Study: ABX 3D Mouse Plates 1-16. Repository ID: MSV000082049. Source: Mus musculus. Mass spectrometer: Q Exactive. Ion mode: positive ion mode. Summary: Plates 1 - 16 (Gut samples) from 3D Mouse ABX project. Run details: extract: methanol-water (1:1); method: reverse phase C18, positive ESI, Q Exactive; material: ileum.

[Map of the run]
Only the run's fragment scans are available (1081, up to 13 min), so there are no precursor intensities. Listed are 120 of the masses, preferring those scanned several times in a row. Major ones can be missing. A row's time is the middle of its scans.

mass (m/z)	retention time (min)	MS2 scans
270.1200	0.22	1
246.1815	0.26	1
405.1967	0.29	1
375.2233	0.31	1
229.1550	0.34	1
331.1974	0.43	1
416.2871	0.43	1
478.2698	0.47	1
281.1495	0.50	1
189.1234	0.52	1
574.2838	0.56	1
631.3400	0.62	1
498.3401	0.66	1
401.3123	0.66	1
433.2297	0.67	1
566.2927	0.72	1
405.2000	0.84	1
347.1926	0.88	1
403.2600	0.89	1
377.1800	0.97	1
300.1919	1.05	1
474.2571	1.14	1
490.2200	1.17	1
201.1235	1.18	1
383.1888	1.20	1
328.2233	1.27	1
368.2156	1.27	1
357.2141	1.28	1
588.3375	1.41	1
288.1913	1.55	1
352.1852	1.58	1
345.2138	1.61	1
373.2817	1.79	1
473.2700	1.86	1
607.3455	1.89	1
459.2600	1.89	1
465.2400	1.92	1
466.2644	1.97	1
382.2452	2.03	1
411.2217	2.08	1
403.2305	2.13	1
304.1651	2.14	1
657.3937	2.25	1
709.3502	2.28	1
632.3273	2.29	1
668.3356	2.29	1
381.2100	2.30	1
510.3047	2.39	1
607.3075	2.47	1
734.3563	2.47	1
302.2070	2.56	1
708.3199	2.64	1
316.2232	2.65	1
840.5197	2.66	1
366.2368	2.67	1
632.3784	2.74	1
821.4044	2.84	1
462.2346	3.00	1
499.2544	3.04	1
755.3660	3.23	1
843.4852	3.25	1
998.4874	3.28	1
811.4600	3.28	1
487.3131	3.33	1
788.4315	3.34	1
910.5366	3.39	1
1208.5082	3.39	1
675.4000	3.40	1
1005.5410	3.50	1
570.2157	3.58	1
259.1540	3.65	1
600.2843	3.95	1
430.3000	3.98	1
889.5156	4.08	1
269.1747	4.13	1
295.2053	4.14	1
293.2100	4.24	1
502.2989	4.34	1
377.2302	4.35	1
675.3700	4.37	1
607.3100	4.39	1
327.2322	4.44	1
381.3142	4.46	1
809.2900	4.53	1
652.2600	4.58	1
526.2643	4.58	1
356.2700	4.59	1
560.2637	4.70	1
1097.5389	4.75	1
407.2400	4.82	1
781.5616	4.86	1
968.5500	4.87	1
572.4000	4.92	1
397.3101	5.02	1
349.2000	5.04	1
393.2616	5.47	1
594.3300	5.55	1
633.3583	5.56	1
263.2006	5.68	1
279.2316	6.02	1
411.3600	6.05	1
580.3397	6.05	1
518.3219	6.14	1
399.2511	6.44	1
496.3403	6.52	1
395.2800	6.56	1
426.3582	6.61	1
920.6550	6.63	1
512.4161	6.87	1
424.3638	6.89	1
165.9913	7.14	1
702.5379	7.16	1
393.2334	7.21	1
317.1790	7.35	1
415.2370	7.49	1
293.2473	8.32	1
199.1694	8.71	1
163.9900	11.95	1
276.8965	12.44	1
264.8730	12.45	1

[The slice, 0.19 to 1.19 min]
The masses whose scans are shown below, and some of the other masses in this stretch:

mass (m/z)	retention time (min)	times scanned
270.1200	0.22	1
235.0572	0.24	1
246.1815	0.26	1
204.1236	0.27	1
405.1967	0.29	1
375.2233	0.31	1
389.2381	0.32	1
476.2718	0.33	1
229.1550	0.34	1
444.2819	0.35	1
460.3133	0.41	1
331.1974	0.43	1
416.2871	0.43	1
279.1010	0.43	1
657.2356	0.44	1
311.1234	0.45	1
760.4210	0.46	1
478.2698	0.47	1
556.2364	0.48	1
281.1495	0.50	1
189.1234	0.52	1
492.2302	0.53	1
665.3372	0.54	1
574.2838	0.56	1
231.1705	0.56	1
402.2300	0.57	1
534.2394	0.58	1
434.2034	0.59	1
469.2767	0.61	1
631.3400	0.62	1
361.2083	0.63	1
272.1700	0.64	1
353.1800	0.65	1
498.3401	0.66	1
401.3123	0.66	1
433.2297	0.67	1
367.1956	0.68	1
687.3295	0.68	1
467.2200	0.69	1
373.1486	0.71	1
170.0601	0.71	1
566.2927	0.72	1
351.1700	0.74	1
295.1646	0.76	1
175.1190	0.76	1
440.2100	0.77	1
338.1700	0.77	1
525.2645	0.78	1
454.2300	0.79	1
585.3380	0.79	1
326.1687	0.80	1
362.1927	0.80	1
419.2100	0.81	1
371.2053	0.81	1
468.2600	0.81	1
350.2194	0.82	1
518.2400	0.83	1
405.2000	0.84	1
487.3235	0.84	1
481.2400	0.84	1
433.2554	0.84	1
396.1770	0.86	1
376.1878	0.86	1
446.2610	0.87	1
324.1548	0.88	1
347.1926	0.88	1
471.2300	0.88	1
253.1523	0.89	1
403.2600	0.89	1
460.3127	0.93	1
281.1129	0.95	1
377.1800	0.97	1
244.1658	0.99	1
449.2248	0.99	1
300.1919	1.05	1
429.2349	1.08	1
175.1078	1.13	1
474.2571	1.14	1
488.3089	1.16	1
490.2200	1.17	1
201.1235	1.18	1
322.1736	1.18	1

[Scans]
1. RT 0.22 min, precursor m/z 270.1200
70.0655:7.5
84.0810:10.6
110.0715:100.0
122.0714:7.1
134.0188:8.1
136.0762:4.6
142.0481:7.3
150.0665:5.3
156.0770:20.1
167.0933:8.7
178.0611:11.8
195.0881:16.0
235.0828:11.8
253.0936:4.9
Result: Likely formula C10H15N5O4 ([M+H]+, ion C10H16N5O4+). (p = 0.99).
Peak assignments:
70.0655: C4H8N+
84.0810: C5H10N+
110.0715: C5H8N3+
122.0714: C6H8N3+
136.0762: C8H10NO+
150.0665: C7H8N3O+
156.0770: C6H10N3O2+
167.0933: C7H11N4O+
178.0611: C8H8N3O2+ (C2H8N2O2 lost)
195.0881: C8H11N4O2+ (C2H5NO2 lost)
235.0828: C10H11N4O3+ (H2O + NH3 lost)
253.0936: C10H13N4O4+ (NH3 lost)
Candidates for C10H15N5O4 [M+H]+, with the chance of each:
Gly-gly-his, NCC(=O)NCC(=O)NC(Cc1cnc[nH]1)C(=O)O (7%)
NCC(=O)NC(Cc1cnc[nH]1)C(=O)NCC(=O)O (7%)
NC(Cc1cnc[nH]1)C(=O)NCC(=O)NCC(=O)O (4%)
none of these (82%)

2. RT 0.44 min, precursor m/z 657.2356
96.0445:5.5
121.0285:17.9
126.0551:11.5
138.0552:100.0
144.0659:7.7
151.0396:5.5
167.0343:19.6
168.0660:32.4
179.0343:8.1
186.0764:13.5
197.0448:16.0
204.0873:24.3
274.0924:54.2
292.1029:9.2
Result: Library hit: 3'-SLN; C25H42N2O19; [M+H-H2O]+; C(O)C1OC(O)C(NC(C)=O)C(O)C1OC1OC(CO)C(O)C(OC2(C(=O)O)CC(O)C(NC(C)=O)C(C(O)C(O)CO)O2)C1O. Alternative with the same formula: 6'-SLN (CC(=O)NC1C(O)OC(CO)C(OC2OC(COC3(C(=O)O)CC(O)C(NC(C)=O)C(C(O)C(O)CO)O3)C(O)C(O)C2O)C1O).
Peak assignments:
96.0445: C5H6NO+
121.0285: C7H5O2+
126.0551: C6H8NO2+
138.0552: C7H8NO2+
144.0659: C6H10NO3+
151.0396: C8H7O3+
167.0343: C8H7O4+
168.0660: C8H10NO3+
179.0343: C9H7O4+
186.0764: C8H12NO4+
197.0448: C9H9O5+
204.0873: C8H14NO5+
274.0924: C11H16NO7+
292.1029: C11H18NO8+

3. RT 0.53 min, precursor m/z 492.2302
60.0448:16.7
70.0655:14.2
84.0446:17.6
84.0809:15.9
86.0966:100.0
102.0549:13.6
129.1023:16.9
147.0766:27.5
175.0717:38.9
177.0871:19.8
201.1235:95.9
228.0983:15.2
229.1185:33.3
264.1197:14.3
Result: Likely formula C19H33N5O10 ([M+H]+, ion C19H34N5O10+). (p = 0.98). Class: Polypeptides.
Peak assignments:
60.0448: C2H6NO+
70.0655: C4H8N+
84.0446: C4H6NO+
84.0809: C5H10N+
86.0966: C5H12N+
102.0549: C4H8NO2+
147.0766: C5H11N2O3+
175.0717: C6H11N2O4+
177.0871: C6H13N2O4+
201.1235: C9H17N2O3+
228.0983: C9H14N3O4+
229.1185: C10H17N2O4+
264.1197: C9H18N3O6+
Candidates for C19H33N5O10 [M+H]+, with the chance of each:
CC(C)CC(NC(=O)C(N)CC(=O)O)C(=O)NC(CO)C(=O)NC(CO)C(=O)NC(C)C(=O)O (in silico) (14%)
none of these (86%)

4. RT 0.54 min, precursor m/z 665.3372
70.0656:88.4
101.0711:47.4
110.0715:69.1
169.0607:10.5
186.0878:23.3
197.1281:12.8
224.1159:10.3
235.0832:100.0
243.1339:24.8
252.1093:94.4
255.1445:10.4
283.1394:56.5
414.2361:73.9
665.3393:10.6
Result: Likely formula C28H44N10O9 ([M+H]+, ion C28H45N10O9+). (p = 0.97).
Peak assignments:
70.0656: C4H8N+
101.0711: C4H9N2O+
110.0715: C5H8N3+
169.0607: C7H9N2O3+
186.0878: C7H12N3O3+
197.1281: C10H17N2O2+
224.1159: C11H16N2O3+•
235.0832: C10H11N4O3+
243.1339: C11H19N2O4+
252.1093: C10H14N5O3+
665.3393: C28H45N10O9+ precursor
Candidates for C28H44N10O9 [M+H]+, with the chance of each:
CC(C)CC(NC(=O)C(CCC(N)=O)NC(=O)CNC(=O)C1CCCN1C(=O)C(Cc1cnc[nH]1)NC(=O)C(N)CC(N)=O)C(=O)O (in silico) (8%)
CCC(C)C(NC(=O)C(CCC(N)=O)NC(=O)CNC(=O)C1CCCN1C(=O)C(Cc1cnc[nH]1)NC(=O)C(N)CC(N)=O)C(=O)O (in silico) (5%)
none of these (87%)

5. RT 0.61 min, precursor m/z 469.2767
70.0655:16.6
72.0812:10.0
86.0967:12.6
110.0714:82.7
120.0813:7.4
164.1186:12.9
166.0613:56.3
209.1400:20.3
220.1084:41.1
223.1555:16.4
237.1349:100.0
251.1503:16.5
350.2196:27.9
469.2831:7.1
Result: Likely formula C21H36N6O6 ([M+H]+, ion C21H37N6O6+). (p = 0.99). Class: Polypeptides.
Peak assignments:
70.0655: C4H8N+
72.0812: C4H10N+
86.0967: C5H12N+
110.0714: C5H8N3+
120.0813: C8H10N+
164.1186: C9H14N3+
166.0613: C7H8N3O2+
209.1400: C10H17N4O+
220.1084: C11H14N3O2+
223.1555: C11H19N4O+
237.1349: C11H17N4O2+
350.2196: C17H28N5O3+
469.2831: C21H37N6O6+ precursor
Candidates for C21H36N6O6 [M+H]+, with the chance of each:
CCC(C)C(NC(=O)C(Cc1cnc[nH]1)NC(=O)C(N)C(C)C)C(=O)NC(C(=O)O)C(C)O (in silico) (15%)
CC(C)CC(NC(=O)C(Cc1cnc[nH]1)NC(=O)C(N)C(C)C)C(=O)NC(C(=O)O)C(C)O (in silico) (5%)
none of these (80%)

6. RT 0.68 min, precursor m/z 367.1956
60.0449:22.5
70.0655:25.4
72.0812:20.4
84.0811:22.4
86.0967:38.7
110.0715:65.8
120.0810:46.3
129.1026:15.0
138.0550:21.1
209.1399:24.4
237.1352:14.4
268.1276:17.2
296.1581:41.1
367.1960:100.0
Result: Likely formula C15H28N4O5 ([M+Na]+, ion C15H28N4NaO5+). This ion alone may not settle the call. (p = 0.92).
Peak assignments:
60.0449: C2H6NO+
70.0655: C4H8N+
72.0812: C4H10N+
84.0811: C5H10N+
86.0967: C5H12N+
110.0715: C5H8N3+
120.0810: C8H10N+
138.0550: C7H8NO2+
209.1399: C10H17N4O+
237.1352: C11H17N4O2+
268.1276: C10H19N3NaO4+ (C5H9NO lost)
296.1581: C12H23N3NaO4+ (C3H5NO lost)
367.1960: C15H28N4NaO5+ precursor

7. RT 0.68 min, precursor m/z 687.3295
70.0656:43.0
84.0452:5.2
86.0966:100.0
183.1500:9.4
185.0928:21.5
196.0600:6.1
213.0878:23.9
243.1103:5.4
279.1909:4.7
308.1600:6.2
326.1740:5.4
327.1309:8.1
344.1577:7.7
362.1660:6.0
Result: Likely formula C28H46N8O12 ([M+H]+, ion C28H47N8O12+). (p = 0.95).
Peak assignments:
70.0656: C4H8N+
84.0452: C4H6NO+
86.0966: C5H12N+
183.1500: C10H19N2O+
185.0928: C8H13N2O3+
196.0600: C9H10NO4+
243.1103: C10H11N8+
308.1600: C15H22N3O4+
344.1577: C13H22N5O6+
Candidates for C28H46N8O12 [M+H]+, with the chance of each:
CCC(C)C(NC(=O)C1CCCN1C(=O)C(N)CC(=O)O)C(=O)NC(CCC(N)=O)C(=O)NC(CC(N)=O)C(=O)NC(C(=O)O)C(C)O (in silico) (16%)
none of these (84%)

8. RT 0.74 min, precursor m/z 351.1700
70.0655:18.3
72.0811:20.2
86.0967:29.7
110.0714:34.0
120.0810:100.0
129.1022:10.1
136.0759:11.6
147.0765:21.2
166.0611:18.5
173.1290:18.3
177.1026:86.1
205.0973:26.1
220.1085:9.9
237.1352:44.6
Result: Best ion formula, uncertain: C13H27N4O5S+. This ion alone may not settle the call. (p = 0.71).
Peak assignments:
70.0655: C4H8N+
72.0811: C4H10N+
86.0967: C5H12N+
110.0714: C5H8N3+
120.0810: C8H10N+
136.0759: C8H10NO+
147.0765: C5H11N2O3+
166.0611: C7H8N3O2+
173.1290: C8H17N2O2+
177.1026: C10H13N2O+
205.0973: C11H13N2O2+
220.1085: C11H14N3O2+
237.1352: C11H17N4O2+

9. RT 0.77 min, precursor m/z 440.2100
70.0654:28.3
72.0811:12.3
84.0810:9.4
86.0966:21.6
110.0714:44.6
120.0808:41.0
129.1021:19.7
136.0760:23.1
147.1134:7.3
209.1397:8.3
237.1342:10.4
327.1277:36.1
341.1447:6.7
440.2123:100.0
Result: Low-mass fragments fit 147.1134 C6H15N2O2+, 136.0760 C8H10NO+, 120.0808 C8H10N+, 110.0714 C5H8N3+, 86.0966 C5H12N+, 84.0810 C5H10N+, 72.0811 C4H10N+, 70.0654 C4H8N+. Commonly read as 136.0760 (tyrosine immonium), 120.0808 (phenylalanine immonium), 110.0714 (histidine immonium), though other structures fit. Formula: undetermined. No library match.

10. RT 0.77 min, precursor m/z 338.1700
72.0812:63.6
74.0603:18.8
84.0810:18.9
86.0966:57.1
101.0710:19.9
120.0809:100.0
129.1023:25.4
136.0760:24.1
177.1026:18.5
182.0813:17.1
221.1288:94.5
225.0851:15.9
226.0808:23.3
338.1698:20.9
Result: Tentatively Ala-Thr-Phe, CC(N)C(=O)NC(C(=O)NC(Cc1ccccc1)C(=O)O)C(C)O or a related isomer (C16H23N3O5, [M+H]+). (p = 0.50).
Peak assignments:
72.0812: C4H10N+
74.0603: C3H8NO+
84.0810: C5H10N+
86.0966: C5H12N+
101.0710: C4H9N2O+
120.0809: C8H10N+
136.0760: C8H10NO+
177.1026: C10H13N2O+
182.0813: C9H12NO3+
221.1288: C12H17N2O2+
338.1698: C16H24N3O5+ precursor

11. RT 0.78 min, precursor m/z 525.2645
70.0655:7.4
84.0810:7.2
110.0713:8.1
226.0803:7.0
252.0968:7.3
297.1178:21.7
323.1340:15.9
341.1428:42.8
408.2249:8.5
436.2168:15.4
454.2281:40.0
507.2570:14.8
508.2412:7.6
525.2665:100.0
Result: Likely formula C21H38N6O8 ([M+Na]+, ion C21H38N6NaO8+). (p = 0.94).
Peak assignments:
70.0655: C4H8N+
84.0810: C5H10N+
110.0713: C5H8N3+
226.0803: C7H13N3NaO4+
297.1178: C10H18N4NaO5+
323.1340: C12H20N4NaO5+
408.2249: C19H30N5O5+
436.2168: C18H31N5NaO6+ (C3H7NO2 lost)
454.2281: C18H33N5NaO7+ (C3H5NO lost)
525.2665: C21H38N6NaO8+ precursor

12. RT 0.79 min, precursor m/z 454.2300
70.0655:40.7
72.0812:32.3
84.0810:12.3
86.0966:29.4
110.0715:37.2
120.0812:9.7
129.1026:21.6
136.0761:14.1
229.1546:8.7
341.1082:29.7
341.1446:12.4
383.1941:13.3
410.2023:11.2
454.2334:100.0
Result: Low-mass fragments fit 136.0761 C8H10NO+, 120.0812 C8H10N+, 110.0715 C5H8N3+, 86.0966 C5H12N+, 84.0810 C5H10N+, 72.0812 C4H10N+, 70.0655 C4H8N+. Commonly read as 136.0761 (tyrosine immonium), 120.0812 (phenylalanine immonium), 110.0715 (histidine immonium), though other structures fit. Formula: undetermined. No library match.

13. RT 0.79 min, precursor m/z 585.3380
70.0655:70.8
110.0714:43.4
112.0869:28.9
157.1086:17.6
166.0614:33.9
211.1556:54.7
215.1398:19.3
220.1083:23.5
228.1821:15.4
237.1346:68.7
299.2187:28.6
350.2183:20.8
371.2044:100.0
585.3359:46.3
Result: Likely formula C25H44N8O8 ([M+H]+, ion C25H45N8O8+). (p = 0.78).
Peak assignments:
70.0655: C4H8N+
110.0714: C5H8N3+
112.0869: C5H10N3+
157.1086: C6H13N4O+
166.0614: C7H8N3O2+
211.1556: C10H19N4O+
215.1398: C10H19N2O3+
220.1083: C11H14N3O2+
228.1821: C10H22N5O+
299.2187: C13H27N6O2+
371.2044: C15H27N6O5+
585.3359: C25H45N8O8+ precursor

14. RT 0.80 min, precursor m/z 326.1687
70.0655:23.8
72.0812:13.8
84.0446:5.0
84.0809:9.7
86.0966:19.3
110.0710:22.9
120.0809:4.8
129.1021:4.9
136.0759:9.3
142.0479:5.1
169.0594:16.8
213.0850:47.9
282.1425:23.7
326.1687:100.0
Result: Likely formula C13H25N3O5 ([M+Na]+, ion C13H25N3NaO5+). (p = 0.94).
Peak assignments:
70.0655: C4H8N+
72.0812: C4H10N+
84.0446: C4H6NO+
84.0809: C5H10N+
86.0966: C5H12N+
110.0710: C5H8N3+
120.0809: C8H10N+
136.0759: C8H10NO+
142.0479: C4H9NNaO3+
169.0594: C5H10N2NaO3+
213.0850: C7H14N2NaO4+
282.1425: C11H21N3NaO4+ (C2H4O lost)
326.1687: C13H25N3NaO5+ precursor

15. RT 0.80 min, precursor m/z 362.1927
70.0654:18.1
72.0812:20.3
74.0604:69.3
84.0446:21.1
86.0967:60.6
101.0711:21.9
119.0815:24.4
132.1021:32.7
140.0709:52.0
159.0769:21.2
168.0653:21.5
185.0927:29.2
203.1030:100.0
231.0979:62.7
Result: Likely formula C15H27N3O7 ([M+H]+, ion C15H28N3O7+). (p = 0.98).
Peak assignments:
70.0654: C4H8N+
72.0812: C4H10N+
74.0604: C3H8NO+
84.0446: C4H6NO+
86.0967: C5H12N+
101.0711: C4H9N2O+
119.0815: C4H11N2O2+
132.1021: C6H14NO2+
140.0709: C7H10NO2+
159.0769: C6H11N2O3+
168.0653: C8H10NO3+
185.0927: C8H13N2O3+
203.1030: C8H15N2O4+
231.0979: C9H15N2O5+
Candidates for C15H27N3O7 [M+H]+, with the chance of each:
Thr-Glu-Leu, CC(C)CC(NC(=O)C(CCC(=O)O)NC(=O)C(N)C(C)O)C(=O)O (25%)
Thr-Glu-Ile, CCC(C)C(NC(=O)C(CCC(=O)O)NC(=O)C(N)C(C)O)C(=O)O (9%)
none of these (66%)

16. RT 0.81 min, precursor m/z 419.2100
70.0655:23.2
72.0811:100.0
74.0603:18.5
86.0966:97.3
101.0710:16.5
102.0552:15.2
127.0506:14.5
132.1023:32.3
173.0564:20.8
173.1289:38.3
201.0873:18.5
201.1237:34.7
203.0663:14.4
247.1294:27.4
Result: Low-mass fragments fit 173.1289 C8H17N2O2+, 173.0564 C6H9N2O4+, 132.1023 C6H14NO2+, 127.0506 C5H7N2O2+, 102.0552 C4H8NO2+, 101.0710 C4H9N2O+, 86.0966 C5H12N+, 74.0603 C3H8NO+, 72.0811 C4H10N+, 70.0655 C4H8N+. Commonly read as 86.0966 (leucine or isoleucine immonium), 70.0655 (proline immonium), though other structures fit. Formula: undetermined. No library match.

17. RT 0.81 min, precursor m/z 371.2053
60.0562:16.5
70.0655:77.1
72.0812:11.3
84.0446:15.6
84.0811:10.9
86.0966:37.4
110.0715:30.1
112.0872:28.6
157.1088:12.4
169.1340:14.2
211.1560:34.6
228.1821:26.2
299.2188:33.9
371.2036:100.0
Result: Best ion formula, uncertain: C15H27N6O5+. (p = 0.74).
Peak assignments:
70.0655: C4H8N+
72.0812: C4H10N+
84.0446: C4H6NO+
84.0811: C5H10N+
86.0966: C5H12N+
110.0715: C5H8N3+
112.0872: C5H10N3+
157.1088: C6H13N4O+
169.1340: C9H17N2O+
211.1560: C10H19N4O+
228.1821: C10H22N5O+
299.2188: C13H27N6O2+ (C2O3 lost)
371.2036: C15H27N6O5+ precursor

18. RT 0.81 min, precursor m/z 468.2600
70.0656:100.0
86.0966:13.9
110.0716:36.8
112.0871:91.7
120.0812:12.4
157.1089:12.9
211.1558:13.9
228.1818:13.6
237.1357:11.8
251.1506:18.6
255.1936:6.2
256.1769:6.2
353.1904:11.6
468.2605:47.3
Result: Low-mass fragments fit 157.1089 C6H13N4O+, 120.0812 C8H10N+, 112.0871 C5H10N3+, 110.0716 C5H8N3+, 86.0966 C5H12N+, 70.0656 C4H8N+. Commonly read as 110.0716 (histidine immonium), 70.0656 (proline immonium), though other structures fit. Formula: undetermined. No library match.

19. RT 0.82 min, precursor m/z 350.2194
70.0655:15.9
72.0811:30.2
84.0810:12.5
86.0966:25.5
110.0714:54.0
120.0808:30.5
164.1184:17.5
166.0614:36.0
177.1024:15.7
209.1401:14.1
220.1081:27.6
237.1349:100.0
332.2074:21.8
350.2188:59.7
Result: Best ion formula, uncertain: C17H28N5O3+. (p = 0.74).
Peak assignments:
70.0655: C4H8N+
72.0811: C4H10N+
84.0810: C5H10N+
86.0966: C5H12N+
110.0714: C5H8N3+
120.0808: C8H10N+
164.1184: C9H14N3+
166.0614: C7H8N3O2+
177.1024: C10H13N2O+
209.1401: C10H17N4O+
220.1081: C11H14N3O2+
237.1349: C11H17N4O2+
332.2074: C17H26N5O2+ (H2O lost)
350.2188: C17H28N5O3+ precursor

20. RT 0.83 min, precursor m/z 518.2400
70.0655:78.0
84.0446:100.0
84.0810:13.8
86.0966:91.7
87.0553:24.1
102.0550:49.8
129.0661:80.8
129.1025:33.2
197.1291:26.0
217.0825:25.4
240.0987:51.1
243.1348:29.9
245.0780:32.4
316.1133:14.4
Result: Low-mass fragments fit 129.0661 C5H9N2O2+, 102.0550 C4H8NO2+, 87.0553 C3H7N2O+, 86.0966 C5H12N+, 84.0810 C5H10N+, 84.0446 C4H6NO+, 70.0655 C4H8N+. Commonly read as 86.0966 (leucine or isoleucine immonium), 84.0446 (glutamate or glutamine fragment), 70.0655 (proline immonium), though other structures fit. Formula: undetermined. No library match.

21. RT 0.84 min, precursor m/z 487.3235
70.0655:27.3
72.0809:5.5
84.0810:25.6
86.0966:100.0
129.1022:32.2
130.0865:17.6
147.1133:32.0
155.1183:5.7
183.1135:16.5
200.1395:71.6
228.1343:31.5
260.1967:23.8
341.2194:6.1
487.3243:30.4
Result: Low-mass fragments fit 155.1183 C8H15N2O+, 147.1133 C6H15N2O2+, 130.0865 C6H12NO2+, 86.0966 C5H12N+, 84.0810 C5H10N+, 72.0809 C4H10N+, 70.0655 C4H8N+. Commonly read as 86.0966 (leucine or isoleucine immonium), 84.0810 (lysine or pipecolate immonium), 70.0655 (proline immonium), though other structures fit. Formula: undetermined. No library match. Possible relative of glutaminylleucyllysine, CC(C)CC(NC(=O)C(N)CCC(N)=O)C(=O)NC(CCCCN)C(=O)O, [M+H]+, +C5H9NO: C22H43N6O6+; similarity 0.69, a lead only.

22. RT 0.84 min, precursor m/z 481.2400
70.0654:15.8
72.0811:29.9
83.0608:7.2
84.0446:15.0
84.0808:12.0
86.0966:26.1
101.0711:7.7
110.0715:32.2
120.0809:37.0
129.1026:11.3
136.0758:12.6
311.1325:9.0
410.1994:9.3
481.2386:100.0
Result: Low-mass fragments fit 136.0758 C8H10NO+, 120.0809 C8H10N+, 110.0715 C5H8N3+, 101.0711 C4H9N2O+, 86.0966 C5H12N+, 84.0808 C5H10N+, 84.0446 C4H6NO+, 83.0608 C4H7N2+, 72.0811 C4H10N+, 70.0654 C4H8N+. Commonly read as 136.0758 (tyrosine immonium), 120.0809 (phenylalanine immonium), 110.0715 (histidine immonium), though other structures fit. Formula: undetermined. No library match.

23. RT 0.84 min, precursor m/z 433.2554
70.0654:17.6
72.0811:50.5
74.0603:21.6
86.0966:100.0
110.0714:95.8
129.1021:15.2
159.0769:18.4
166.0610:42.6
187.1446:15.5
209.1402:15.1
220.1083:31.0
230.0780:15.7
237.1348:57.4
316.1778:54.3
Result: Best ion formula, uncertain: C21H33N6O4+. This ion alone may not settle the call. (p = 0.51).
Peak assignments:
70.0654: C4H8N+
72.0811: C4H10N+
74.0603: C3H8NO+
86.0966: C5H12N+
110.0714: C5H8N3+
159.0769: C6H11N2O3+
166.0610: C7H8N3O2+
187.1446: C9H19N2O2+
209.1402: C10H17N4O+
220.1083: C11H14N3O2+
237.1348: C11H17N4O2+
316.1778: C16H22N5O2+

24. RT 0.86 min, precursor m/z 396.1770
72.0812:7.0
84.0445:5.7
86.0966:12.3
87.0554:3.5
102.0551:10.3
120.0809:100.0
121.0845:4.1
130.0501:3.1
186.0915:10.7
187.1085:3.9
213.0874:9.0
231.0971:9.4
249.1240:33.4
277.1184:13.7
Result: Tentatively Phe-Glu-Thr, CC(O)C(NC(=O)C(CCC(=O)O)NC(=O)C(N)Cc1ccccc1)C(=O)O or a related isomer (C18H25N3O7, [M+H]+). (p = 0.52).
Peak assignments:
72.0812: C4H10N+
84.0445: C4H6NO+
86.0966: C5H12N+
102.0551: C4H8NO2+
120.0809: C8H10N+
186.0915: C12H12NO+
213.0874: C9H13N2O4+
231.0971: C9H15N2O5+
249.1240: C13H17N2O3+
277.1184: C14H17N2O4+
Candidates for C18H25N3O7 [M+H]+, with the chance of each:
Phe-Glu-Thr, CC(O)C(NC(=O)C(CCC(=O)O)NC(=O)C(N)Cc1ccccc1)C(=O)O (40%)
Glu-Phe-Thr, CC(O)C(NC(=O)C(Cc1ccccc1)NC(=O)C(N)CCC(=O)O)C(=O)O (20%)
none of these (40%)

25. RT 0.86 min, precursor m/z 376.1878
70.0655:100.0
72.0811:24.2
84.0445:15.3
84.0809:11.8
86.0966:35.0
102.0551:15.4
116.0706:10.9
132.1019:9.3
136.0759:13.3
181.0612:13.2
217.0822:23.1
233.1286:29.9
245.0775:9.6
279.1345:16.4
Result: Tentatively Pro-Pro-Tyr, O=C(O)C(Cc1ccc(O)cc1)NC(=O)C1CCCN1C(=O)C1CCCN1 or a related isomer (C19H25N3O5, [M+H]+). This scan alone may not settle the call. (p = 0.52).
Peak assignments:
70.0655: C4H8N+
72.0811: C4H10N+
84.0445: C4H6NO+
84.0809: C5H10N+
86.0966: C5H12N+
102.0551: C4H8NO2+
116.0706: C5H10NO2+
132.1019: C6H14NO2+
136.0759: C8H10NO+
181.0612: C8H9N2O3+
217.0822: C8H13N2O5+
233.1286: C13H17N2O2+
279.1345: C14H19N2O4+ (C5H7NO lost)

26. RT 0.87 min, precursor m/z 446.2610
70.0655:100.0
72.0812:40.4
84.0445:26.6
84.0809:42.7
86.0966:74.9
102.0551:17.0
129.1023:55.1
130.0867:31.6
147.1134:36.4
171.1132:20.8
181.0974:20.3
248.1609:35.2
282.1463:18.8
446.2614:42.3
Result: Likely formula C19H35N5O7 ([M+H]+, ion C19H36N5O7+). This scan alone may not settle the call. (p = 0.92).
Peak assignments:
70.0655: C4H8N+
72.0812: C4H10N+
84.0445: C4H6NO+
84.0809: C5H10N+
86.0966: C5H12N+
102.0551: C4H8NO2+
130.0867: C6H12NO2+
147.1134: C6H15N2O2+
171.1132: C8H15N2O2+
181.0974: C9H13N2O2+
248.1609: C10H22N3O4+
282.1463: C13H20N3O4+
446.2614: C19H36N5O7+ precursor
Candidates for C19H35N5O7 [M+H]+, with the chance of each:
CC(C)CC(NC(=O)C(CO)NC(=O)C(CCC(N)=O)NC(=O)C(N)C(C)C)C(=O)O (in silico) (9%)
CCC(C)C(NC(=O)C(CO)NC(=O)C(CCC(N)=O)NC(=O)C(N)C(C)C)C(=O)O (in silico) (5%)
none of these (86%)

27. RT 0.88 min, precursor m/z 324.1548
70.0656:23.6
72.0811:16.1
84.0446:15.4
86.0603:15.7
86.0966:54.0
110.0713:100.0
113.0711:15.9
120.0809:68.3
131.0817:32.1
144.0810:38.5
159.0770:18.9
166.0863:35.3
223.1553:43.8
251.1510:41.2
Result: Likely formula C15H21N3O5 ([M+H]+, ion C15H22N3O5+). (p = 0.92).
Peak assignments:
70.0656: C4H8N+
72.0811: C4H10N+
84.0446: C4H6NO+
86.0603: C4H8NO+
86.0966: C5H12N+
110.0713: C5H8N3+
113.0711: C5H9N2O+
120.0809: C8H10N+
131.0817: C5H11N2O2+
144.0810: C10H10N+
159.0770: C6H11N2O3+
166.0863: C9H12NO2+
251.1510: C14H21NO3+•
Candidates for C15H21N3O5 [M+H]+, with the chance of each:
Ala-Ser-Phe, CC(N)C(=O)NC(CO)C(=O)NC(Cc1ccccc1)C(=O)O (21%)
Gly-Thr-Phe, CC(O)C(NC(=O)CN)C(=O)NC(Cc1ccccc1)C(=O)O (3%)
none of these (76%)

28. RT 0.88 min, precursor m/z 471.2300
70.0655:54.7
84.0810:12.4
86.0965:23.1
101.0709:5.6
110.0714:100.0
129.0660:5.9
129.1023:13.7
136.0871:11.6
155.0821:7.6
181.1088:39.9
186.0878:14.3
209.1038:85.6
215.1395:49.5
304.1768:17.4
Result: Low-mass fragments fit 155.0821 C7H11N2O2+, 136.0871 C7H10N3+, 129.0660 C5H9N2O2+, 110.0714 C5H8N3+, 101.0709 C4H9N2O+, 86.0965 C5H12N+, 84.0810 C5H10N+, 70.0655 C4H8N+. Commonly read as 110.0714 (histidine immonium), 86.0965 (leucine or isoleucine immonium), 70.0655 (proline immonium), though other structures fit. Ranked ion formulas (unconfirmed): C17H35N4O11+ 0.20. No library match.

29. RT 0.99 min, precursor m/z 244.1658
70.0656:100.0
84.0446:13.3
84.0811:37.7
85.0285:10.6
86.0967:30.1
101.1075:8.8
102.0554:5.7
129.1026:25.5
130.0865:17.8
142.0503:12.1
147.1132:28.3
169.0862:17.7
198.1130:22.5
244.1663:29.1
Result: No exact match. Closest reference: isoleucyl-lysine, CCC(C)C(N)C(=O)NC(CCCCN)C(=O)O ([M+H]+ 260.1969), shifted by -16.0313 (-CH4). So [M+H]+ of C11H21N3O3. The scaffold is a hypothesis.
Peak assignments:
70.0656: C4H8N+
84.0446: C4H6NO+
84.0811: C5H10N+
86.0967: C5H12N+
101.1075: C5H13N2+
102.0554: C4H8NO2+
130.0865: C6H12NO2+
147.1132: C6H15N2O2+ (C5H7NO lost)
198.1130: C10H16NO3+ (CH6N2 lost)
244.1663: C11H22N3O3+ precursor

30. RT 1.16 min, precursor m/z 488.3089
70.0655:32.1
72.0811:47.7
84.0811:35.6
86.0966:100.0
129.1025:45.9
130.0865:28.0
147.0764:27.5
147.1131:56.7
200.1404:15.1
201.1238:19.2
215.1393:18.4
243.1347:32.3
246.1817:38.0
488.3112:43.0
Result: Composition C22H42N5O7+; not identified further. (p = 1.00).
Peak assignments:
70.0655: C4H8N+
72.0811: C4H10N+
84.0811: C5H10N+
86.0966: C5H12N+
130.0865: C6H12NO2+
147.0764: C5H11N2O3+
147.1131: C6H15N2O2+
200.1404: C9H18N3O2+
201.1238: C9H17N2O3+
215.1393: C10H19N2O3+
243.1347: C11H19N2O4+
246.1817: C11H24N3O3+
488.3112: C22H42N5O7+ precursor

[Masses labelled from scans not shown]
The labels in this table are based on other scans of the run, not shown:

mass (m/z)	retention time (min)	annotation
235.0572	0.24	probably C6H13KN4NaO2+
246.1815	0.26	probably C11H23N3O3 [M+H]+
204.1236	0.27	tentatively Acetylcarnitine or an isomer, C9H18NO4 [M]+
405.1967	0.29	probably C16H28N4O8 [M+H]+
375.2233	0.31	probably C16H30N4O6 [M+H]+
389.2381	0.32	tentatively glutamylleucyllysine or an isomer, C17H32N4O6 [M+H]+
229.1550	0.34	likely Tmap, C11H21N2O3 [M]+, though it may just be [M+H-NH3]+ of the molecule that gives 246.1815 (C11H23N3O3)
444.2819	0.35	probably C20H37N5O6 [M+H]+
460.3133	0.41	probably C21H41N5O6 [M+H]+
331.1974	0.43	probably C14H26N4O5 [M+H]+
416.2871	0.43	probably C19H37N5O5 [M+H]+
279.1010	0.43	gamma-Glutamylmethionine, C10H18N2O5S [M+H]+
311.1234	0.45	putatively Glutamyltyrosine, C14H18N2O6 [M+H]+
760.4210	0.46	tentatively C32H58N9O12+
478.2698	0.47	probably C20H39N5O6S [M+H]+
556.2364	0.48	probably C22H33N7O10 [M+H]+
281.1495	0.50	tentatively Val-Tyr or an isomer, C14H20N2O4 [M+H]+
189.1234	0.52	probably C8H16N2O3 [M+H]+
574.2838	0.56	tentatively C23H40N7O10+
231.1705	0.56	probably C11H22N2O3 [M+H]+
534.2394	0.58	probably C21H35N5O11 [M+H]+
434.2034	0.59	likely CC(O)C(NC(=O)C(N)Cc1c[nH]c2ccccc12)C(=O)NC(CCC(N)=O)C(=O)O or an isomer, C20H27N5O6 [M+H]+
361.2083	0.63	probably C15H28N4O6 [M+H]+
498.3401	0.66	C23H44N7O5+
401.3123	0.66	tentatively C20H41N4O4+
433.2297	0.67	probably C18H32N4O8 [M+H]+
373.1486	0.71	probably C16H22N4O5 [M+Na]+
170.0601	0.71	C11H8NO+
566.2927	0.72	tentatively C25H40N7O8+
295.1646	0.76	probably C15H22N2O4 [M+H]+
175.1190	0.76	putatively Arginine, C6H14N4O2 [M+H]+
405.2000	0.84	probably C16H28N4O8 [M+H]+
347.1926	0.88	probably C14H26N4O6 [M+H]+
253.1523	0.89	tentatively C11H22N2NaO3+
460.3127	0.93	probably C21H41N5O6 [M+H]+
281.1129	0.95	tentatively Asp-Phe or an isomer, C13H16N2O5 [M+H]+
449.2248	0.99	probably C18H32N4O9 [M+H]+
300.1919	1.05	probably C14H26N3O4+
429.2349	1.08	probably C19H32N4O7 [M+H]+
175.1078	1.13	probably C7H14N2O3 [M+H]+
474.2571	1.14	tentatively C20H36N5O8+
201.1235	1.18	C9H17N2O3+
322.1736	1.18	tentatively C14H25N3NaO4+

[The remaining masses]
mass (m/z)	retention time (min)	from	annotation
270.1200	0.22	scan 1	probably C10H15N5O4 [M+H]+
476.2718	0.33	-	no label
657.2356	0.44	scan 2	putatively 3'-SLN or an isomer, C25H42N2O19 [M+H-H2O]+
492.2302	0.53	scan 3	probably C19H33N5O10 [M+H]+
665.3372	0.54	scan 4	probably C28H44N10O9 [M+H]+
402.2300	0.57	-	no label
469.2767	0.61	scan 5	probably C21H36N6O6 [M+H]+
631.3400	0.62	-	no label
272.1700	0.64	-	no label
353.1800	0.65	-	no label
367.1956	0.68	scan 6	probably C15H28N4O5 [M+Na]+
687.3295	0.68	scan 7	probably C28H46N8O12 [M+H]+
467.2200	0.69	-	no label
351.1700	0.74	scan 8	tentatively C13H27N4O5S+
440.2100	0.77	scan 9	no label
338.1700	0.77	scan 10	tentatively Ala-Thr-Phe or an isomer, C16H23N3O5 [M+H]+
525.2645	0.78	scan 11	probably C21H38N6O8 [M+Na]+
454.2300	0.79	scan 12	no label
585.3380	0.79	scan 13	probably C25H44N8O8 [M+H]+
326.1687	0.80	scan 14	probably C13H25N3O5 [M+Na]+
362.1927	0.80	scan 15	probably C15H27N3O7 [M+H]+
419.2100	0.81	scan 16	no label
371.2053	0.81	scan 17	tentatively C15H27N6O5+
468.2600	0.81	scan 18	no label
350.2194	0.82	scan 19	tentatively C17H28N5O3+
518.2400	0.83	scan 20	no label
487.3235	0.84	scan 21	no label
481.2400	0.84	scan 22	no label
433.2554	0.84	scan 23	tentatively C21H33N6O4+
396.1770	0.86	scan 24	tentatively Phe-Glu-Thr or an isomer, C18H25N3O7 [M+H]+
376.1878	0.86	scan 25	tentatively Pro-Pro-Tyr or an isomer, C19H25N3O5 [M+H]+
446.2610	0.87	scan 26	probably C19H35N5O7 [M+H]+
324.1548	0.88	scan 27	probably C15H21N3O5 [M+H]+
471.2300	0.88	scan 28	no label
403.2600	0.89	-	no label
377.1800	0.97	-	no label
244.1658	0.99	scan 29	probably C11H21N3O3 [M+H]+
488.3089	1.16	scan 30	C22H42N5O7+
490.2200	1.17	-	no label